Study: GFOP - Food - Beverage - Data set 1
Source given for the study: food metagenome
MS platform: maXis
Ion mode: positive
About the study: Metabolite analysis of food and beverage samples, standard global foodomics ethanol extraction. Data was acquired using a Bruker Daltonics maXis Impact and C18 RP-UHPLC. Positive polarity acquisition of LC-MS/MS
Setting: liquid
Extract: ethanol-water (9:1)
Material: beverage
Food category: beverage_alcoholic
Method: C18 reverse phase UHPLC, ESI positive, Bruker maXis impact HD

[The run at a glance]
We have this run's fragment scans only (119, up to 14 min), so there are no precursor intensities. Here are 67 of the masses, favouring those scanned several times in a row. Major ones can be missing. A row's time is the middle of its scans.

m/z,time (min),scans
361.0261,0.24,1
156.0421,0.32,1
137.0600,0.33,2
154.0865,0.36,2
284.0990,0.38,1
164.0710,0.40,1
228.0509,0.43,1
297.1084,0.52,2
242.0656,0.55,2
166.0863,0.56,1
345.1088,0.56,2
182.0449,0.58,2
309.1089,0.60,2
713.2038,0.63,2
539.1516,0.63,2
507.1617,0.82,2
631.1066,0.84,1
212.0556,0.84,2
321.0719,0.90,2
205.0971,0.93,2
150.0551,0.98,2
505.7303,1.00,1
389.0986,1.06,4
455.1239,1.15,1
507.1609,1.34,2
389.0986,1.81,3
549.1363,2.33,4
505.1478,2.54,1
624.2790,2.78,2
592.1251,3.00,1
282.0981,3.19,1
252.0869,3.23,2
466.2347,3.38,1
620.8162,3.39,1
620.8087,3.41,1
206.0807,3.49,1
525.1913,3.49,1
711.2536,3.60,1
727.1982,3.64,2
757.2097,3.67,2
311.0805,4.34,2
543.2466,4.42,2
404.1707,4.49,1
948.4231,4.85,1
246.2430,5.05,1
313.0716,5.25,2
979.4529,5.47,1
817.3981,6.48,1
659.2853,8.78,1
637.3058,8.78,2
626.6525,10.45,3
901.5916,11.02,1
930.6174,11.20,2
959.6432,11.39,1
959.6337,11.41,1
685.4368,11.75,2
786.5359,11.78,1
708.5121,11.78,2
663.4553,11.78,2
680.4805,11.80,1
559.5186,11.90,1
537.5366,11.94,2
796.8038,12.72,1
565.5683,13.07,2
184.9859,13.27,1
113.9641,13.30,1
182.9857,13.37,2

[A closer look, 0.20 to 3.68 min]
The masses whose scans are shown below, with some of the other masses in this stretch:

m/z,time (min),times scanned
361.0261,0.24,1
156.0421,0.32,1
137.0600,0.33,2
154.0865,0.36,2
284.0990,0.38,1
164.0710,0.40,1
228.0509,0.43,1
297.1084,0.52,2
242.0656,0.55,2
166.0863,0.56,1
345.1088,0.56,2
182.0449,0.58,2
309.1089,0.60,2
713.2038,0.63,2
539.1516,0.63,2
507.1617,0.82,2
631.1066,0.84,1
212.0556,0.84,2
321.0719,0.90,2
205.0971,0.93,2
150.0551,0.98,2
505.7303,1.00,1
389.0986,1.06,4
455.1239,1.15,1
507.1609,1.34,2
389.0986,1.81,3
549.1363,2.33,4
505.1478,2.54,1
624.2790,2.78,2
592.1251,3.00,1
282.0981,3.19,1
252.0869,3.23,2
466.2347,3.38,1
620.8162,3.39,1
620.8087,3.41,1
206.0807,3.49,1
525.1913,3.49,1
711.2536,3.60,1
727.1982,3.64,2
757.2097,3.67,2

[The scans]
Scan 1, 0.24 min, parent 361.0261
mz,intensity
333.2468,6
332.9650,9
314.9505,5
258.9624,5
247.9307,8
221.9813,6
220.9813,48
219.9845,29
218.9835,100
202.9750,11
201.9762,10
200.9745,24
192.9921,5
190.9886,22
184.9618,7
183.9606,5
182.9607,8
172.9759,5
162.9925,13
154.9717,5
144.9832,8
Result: Reads as inorganic or metal-containing ion. Estimated probability 0.80.

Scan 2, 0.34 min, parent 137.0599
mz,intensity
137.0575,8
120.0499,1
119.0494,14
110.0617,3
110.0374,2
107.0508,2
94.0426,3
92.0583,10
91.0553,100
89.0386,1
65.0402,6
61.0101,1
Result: Composition C8H9O2+; not identified further. A better scan would help confirm this.

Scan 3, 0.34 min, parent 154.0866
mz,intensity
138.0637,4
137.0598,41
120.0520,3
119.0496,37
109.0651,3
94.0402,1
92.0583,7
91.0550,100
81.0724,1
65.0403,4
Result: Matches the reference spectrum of Dopamine. Formula C8H11NO2, ion [M+H]+, structure c1cc(O)c(O)cc1CCN. Belongs to Benzenoids / Phenols.
Peak assignments: 137.0598 = C8H9O2+ loss of NH3; 119.0496 = C8H7O+ loss of H2O + NH3; 109.0651 = C7H9O+ loss of CH3NO; 91.0550 = C7H7+ benzyl/tropylium

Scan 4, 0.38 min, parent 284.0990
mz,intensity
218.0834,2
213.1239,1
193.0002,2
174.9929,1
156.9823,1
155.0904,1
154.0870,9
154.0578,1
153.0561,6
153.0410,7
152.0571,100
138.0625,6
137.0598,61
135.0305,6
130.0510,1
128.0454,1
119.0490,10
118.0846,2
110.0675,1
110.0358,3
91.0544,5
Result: [M+H]+ of C10H13N5O5; a weak lead is Guanosine, Nc1nc2c(ncn2C2OC(CO)C(O)C2O)c(=O)[nH]1 or something close to it. Estimated probability 0.65.
Peak assignments: 154.0870 = C8H12NO2+; 153.0410 = C5H5N4O2+; 152.0571 = C5H6N5O+; 135.0305 = C5H3N4O+; 91.0544 = C7H7+
Ranked candidates for C10H13N5O5 [M+H]+: Guanosine, Nc1nc2c(ncn2C2OC(CO)C(O)C2O)c(=O)[nH]1, p=24%; something else, p=76%

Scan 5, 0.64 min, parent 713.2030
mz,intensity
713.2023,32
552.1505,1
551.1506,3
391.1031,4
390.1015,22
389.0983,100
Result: Ranked ion formulas (unconfirmed): C30H37N2O18+ 0.19; C42H33O11+ 0.18. Neutral losses: C12H20O10 to 389.0983.

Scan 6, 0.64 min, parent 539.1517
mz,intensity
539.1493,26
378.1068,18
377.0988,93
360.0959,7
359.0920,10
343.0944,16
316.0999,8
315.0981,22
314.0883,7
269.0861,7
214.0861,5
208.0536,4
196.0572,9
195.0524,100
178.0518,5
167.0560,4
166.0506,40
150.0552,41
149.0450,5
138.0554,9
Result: Ranked ion formulas (unconfirmed): C23H27N2O13+ 0.38. Neutral losses: C6H10O5 to 377.0988. Fragments with one fitting formula: 138.0554 C7H8NO2+.

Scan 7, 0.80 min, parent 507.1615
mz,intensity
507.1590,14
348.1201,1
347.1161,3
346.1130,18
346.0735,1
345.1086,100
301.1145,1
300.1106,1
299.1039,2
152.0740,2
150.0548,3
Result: Likely formula C23H26N2O11 ([M+H]+, ion C23H27N2O11+). Estimated probability 0.82.
Peak assignments: 507.1590 = C23H27N2O11+ (precursor); 345.1086 = C17H17N2O6+
Ranked candidates: 2-Decarboxybetanin, O=C(O)C1=CC(=CC=[N+]2CCc3cc(OC4OC(CO)C(O)C(O)C4O)c(O)cc32)CC(C(=O)O)N1 as [M]+, p=9%; O=C(O)C1CC(C=CN2c3cc(O)c(OC4OC(CO)C(O)C(O)C4O)cc3CC2C(=O)O)=CC=N1 as [M+H]+, p=7%; something else, p=84%

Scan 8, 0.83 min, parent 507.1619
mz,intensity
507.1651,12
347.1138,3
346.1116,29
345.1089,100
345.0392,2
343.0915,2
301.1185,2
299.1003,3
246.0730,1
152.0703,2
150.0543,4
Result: Likely formula C23H26N2O11 ([M+H]+, ion C23H27N2O11+). Estimated probability 0.82.
Peak assignments: 507.1651 = C23H27N2O11+ (precursor); 345.1089 = C17H17N2O6+
Ranked candidates: 2-Decarboxybetanin, O=C(O)C1=CC(=CC=[N+]2CCc3cc(OC4OC(CO)C(O)C(O)C4O)c(O)cc32)CC(C(=O)O)N1 as [M]+, p=9%; O=C(O)C1CC(C=CN2c3cc(O)c(OC4OC(CO)C(O)C(O)C4O)cc3CC2C(=O)O)=CC=N1 as [M+H]+, p=7%; something else, p=84%

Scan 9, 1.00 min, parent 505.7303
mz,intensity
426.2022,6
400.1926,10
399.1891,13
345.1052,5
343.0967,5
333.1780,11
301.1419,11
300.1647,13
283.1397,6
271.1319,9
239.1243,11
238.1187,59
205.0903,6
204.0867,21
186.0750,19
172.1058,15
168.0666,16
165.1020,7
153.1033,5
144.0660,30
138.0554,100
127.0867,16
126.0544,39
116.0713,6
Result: Fragments with one fitting formula: 144.0660 C6H10NO3+, 138.0554 C7H8NO2+, 116.0713 C5H10NO2+.

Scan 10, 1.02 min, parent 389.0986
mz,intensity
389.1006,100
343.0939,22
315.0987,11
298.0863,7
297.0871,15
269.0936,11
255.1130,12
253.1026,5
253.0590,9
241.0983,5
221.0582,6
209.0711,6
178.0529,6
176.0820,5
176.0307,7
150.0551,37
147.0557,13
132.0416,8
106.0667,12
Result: Likely formula C18H16N2O8 ([M+H]+, ion C18H17N2O8+). A better scan would help confirm this. Estimated probability 0.91.
Peak assignments: 389.1006 = C18H17N2O8+ (precursor); 343.0939 = C17H15N2O6+ loss of CH2O2; 315.0987 = C16H15N2O5+ loss of C2H2O3; 297.0871 = C16H13N2O4+ loss of C2H4O4; 269.0936 = C15H13N2O3+; 255.1130 = C15H15N2O2+; 253.0590 = C11H11NO6+•; 241.0983 = C14H13N2O2+; 209.0711 = C13H9N2O+; 176.0820 = C11H12O2+•; 150.0551 = C8H8NO2+; 147.0557 = C8H7N2O+
Ranked candidates for C18H16N2O8 [M+H]+: Betanidin, O=C(O)C1=NC(C(=O)O)CC(C=CN2c3cc(O)c(O)cc3CC2C(=O)O)=C1, p=44%; something else, p=56%

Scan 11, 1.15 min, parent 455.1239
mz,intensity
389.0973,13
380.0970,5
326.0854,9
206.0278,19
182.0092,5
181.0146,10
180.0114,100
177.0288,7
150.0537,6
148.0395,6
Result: Ranked ion formulas (unconfirmed): C18H23N4O8S+ 0.16.

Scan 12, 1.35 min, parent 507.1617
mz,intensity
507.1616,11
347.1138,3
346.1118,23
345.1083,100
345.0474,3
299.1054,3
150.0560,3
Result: Likely formula C23H26N2O11 ([M+H]+, ion C23H27N2O11+). Estimated probability 0.82.
Peak assignments: 507.1616 = C23H27N2O11+ (precursor); 345.1083 = C17H17N2O6+
Ranked candidates: 2-Decarboxybetanin, O=C(O)C1=CC(=CC=[N+]2CCc3cc(OC4OC(CO)C(O)C(O)C4O)c(O)cc32)CC(C(=O)O)N1 as [M]+, p=9%; O=C(O)C1CC(C=CN2c3cc(O)c(OC4OC(CO)C(O)C(O)C4O)cc3CC2C(=O)O)=CC=N1 as [M+H]+, p=7%; something else, p=84%

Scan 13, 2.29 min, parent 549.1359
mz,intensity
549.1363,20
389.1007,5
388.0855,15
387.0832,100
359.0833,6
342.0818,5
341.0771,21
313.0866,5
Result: Likely formula C24H24N2O13 ([M+H]+, ion C24H25N2O13+). Estimated probability 0.81.
Peak assignments: 549.1363 = C24H25N2O13+ (precursor); 389.1007 = C23H17O6+; 387.0832 = C18H15N2O8+; 341.0771 = C17H13N2O6+
Ranked candidates for C24H24N2O13 [M+H]+: Neobetanin, O=C(O)c1cc(C=CN2c3cc(O)c(OC4OC(CO)C(O)C(O)C4O)cc3CC2C(=O)O)cc(C(=O)O)n1, p=42%; something else, p=58%

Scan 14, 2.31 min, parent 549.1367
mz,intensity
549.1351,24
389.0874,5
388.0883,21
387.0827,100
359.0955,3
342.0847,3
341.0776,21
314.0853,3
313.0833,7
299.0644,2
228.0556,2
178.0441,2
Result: Likely formula C24H24N2O13 ([M+H]+, ion C24H25N2O13+). Estimated probability 0.81.
Peak assignments: 549.1351 = C24H25N2O13+ (precursor); 387.0827 = C18H15N2O8+; 341.0776 = C17H13N2O6+; 313.0833 = C16H13N2O5+
Ranked candidates for C24H24N2O13 [M+H]+: Neobetanin, O=C(O)c1cc(C=CN2c3cc(O)c(OC4OC(CO)C(O)C(O)C4O)cc3CC2C(=O)O)cc(C(=O)O)n1, p=42%; something else, p=58%

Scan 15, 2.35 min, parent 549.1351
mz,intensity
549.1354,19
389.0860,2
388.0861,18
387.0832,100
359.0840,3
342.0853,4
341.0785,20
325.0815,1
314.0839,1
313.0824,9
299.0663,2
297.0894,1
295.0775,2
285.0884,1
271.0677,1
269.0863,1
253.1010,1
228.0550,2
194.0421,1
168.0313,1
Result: Likely formula C24H24N2O13 ([M+H]+, ion C24H25N2O13+). Estimated probability 0.81.
Peak assignments: 549.1354 = C24H25N2O13+ (precursor); 387.0832 = C18H15N2O8+; 341.0785 = C17H13N2O6+; 313.0824 = C16H13N2O5+
Ranked candidates for C24H24N2O13 [M+H]+: Neobetanin, O=C(O)c1cc(C=CN2c3cc(O)c(OC4OC(CO)C(O)C(O)C4O)cc3CC2C(=O)O)cc(C(=O)O)n1, p=42%; something else, p=58%

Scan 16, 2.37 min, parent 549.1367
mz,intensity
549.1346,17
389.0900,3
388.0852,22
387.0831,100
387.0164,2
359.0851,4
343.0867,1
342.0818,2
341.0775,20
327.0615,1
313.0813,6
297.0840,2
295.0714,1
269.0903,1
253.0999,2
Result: Likely formula C24H24N2O13 ([M+H]+, ion C24H25N2O13+). Estimated probability 0.81.
Peak assignments: 549.1346 = C24H25N2O13+ (precursor); 387.0831 = C18H15N2O8+; 341.0775 = C17H13N2O6+; 313.0813 = C16H13N2O5+
Ranked candidates for C24H24N2O13 [M+H]+: Neobetanin, O=C(O)c1cc(C=CN2c3cc(O)c(OC4OC(CO)C(O)C(O)C4O)cc3CC2C(=O)O)cc(C(=O)O)n1, p=42%; something else, p=58%

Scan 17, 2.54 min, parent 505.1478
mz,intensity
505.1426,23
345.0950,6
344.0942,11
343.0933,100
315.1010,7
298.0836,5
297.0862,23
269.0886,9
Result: Likely formula C23H24N2O11 ([M+H]+, ion C23H25N2O11+). Estimated probability 0.83.
Peak assignments: 505.1426 = C23H25N2O11+ (precursor); 343.0933 = C17H15N2O6+; 315.1010 = C21H15O3+; 297.0862 = C16H13N2O4+
Ranked candidates for C23H24N2O11 [M+H]+: O=C(O)c1cc(C=CN2CCc3cc(OC4OC(CO)C(O)C(O)C4O)c(O)cc32)cc(C(=O)O)n1, p=11%; O=C(O)c1cc(C=CN2c3cc(O)c(OC4OC(CO)C(O)C(O)C4O)cc3CC2C(=O)O)ccn1, p=10%; something else, p=79%

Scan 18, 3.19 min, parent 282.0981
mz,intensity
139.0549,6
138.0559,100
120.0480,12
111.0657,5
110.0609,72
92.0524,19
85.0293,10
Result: Ion formula probably C13H16NO6+. Estimated probability 0.70.
Peak assignments: 139.0549 = C11H7+; 138.0559 = C7H8NO2+; 110.0609 = C6H8NO+; 85.0293 = C4H5O2+

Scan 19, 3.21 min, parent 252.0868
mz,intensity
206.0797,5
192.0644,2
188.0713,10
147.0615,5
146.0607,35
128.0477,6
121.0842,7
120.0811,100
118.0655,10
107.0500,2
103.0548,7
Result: [M+H]+ of C12H13NO5; best candidate, uncertain: n-carboxyacetyl-d-phenylalanine, O=C(O)CC(=O)NC(Cc1ccccc1)C(=O)O. Estimated probability 0.52.
Peak assignments: 188.0713 = C11H10NO2+ loss of CH2O2 + H2O; 146.0607 = C9H8NO+; 120.0811 = C8H10N+; 118.0655 = C8H8N+; 103.0548 = C8H7+
Ranked candidates for C12H13NO5 [M+H]+: n-carboxyacetyl-d-phenylalanine, O=C(O)CC(=O)NC(Cc1ccccc1)C(=O)O, p=52%; something else, p=48%

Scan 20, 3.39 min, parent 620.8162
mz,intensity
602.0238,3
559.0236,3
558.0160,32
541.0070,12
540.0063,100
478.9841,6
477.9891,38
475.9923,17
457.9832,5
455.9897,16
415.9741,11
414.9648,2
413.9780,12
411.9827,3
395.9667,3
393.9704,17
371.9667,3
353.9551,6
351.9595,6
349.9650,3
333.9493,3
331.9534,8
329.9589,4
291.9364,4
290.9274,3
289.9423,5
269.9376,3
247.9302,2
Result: Reads as inorganic or metal-containing ion. Estimated probability 0.80.

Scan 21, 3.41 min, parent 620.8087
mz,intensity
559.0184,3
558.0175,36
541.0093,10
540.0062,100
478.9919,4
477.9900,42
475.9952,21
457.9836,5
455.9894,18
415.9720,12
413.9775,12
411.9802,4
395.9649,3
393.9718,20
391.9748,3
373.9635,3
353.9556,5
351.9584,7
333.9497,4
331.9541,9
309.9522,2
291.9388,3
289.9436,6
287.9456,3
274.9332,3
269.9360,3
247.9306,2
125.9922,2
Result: Reads as inorganic or metal-containing ion. Estimated probability 0.80.

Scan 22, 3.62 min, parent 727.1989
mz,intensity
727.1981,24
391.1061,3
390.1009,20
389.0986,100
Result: Ion formula probably C32H36N2NaO16+. Another ion of the same compound would help confirm this. Estimated probability 0.58.

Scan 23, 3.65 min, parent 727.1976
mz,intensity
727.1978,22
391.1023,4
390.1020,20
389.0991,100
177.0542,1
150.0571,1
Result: Ion formula probably C32H36N2NaO16+. Another ion of the same compound would help confirm this. Estimated probability 0.58.

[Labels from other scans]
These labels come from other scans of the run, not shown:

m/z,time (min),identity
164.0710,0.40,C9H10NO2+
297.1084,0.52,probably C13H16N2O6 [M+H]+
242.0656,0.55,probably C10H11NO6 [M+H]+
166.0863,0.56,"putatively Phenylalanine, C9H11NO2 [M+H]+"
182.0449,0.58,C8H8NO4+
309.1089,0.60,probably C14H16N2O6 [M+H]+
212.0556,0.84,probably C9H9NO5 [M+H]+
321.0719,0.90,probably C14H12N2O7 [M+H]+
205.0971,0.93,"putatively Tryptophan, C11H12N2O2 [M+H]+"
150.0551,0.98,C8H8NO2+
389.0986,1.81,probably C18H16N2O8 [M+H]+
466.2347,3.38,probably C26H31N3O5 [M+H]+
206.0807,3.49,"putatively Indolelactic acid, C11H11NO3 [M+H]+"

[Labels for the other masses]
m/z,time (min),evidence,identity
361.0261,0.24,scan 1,probably an inorganic or metal-containing ion
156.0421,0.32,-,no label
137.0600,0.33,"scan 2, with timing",probably [M+H-NH3]+ of the molecule that gives 154.0865 (putatively Dopamine)
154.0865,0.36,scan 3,"putatively Dopamine, C8H11NO2 [M+H]+"
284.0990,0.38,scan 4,"tentatively Guanosine or an isomer, C10H13N5O5 [M+H]+"
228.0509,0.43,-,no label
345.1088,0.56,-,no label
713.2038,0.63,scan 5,no label
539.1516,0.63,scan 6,no label
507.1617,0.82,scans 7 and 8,probably C23H26N2O11 [M+H]+
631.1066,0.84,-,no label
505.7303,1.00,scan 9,no label
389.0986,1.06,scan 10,probably C18H16N2O8 [M+H]+
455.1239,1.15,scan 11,no label
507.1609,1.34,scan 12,probably C23H26N2O11 [M+H]+
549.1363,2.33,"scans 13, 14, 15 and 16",probably C24H24N2O13 [M+H]+
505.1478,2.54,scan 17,probably C23H24N2O11 [M+H]+
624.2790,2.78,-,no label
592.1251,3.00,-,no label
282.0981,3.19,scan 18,tentatively C13H16NO6+
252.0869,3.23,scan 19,"tentatively n-carboxyacetyl-d-phenylalanine, C12H13NO5 [M+H]+"
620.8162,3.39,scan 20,probably an inorganic or metal-containing ion
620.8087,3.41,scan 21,probably an inorganic or metal-containing ion
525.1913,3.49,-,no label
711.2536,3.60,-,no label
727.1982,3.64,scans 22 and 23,tentatively C32H36N2NaO16+
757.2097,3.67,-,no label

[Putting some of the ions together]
- At 0.36 min, 2 masses probably come from one molecule, putatively Dopamine (C8H11NO2): 154.0865 [M+H]+ and 137.0600 [M+H-NH3]+.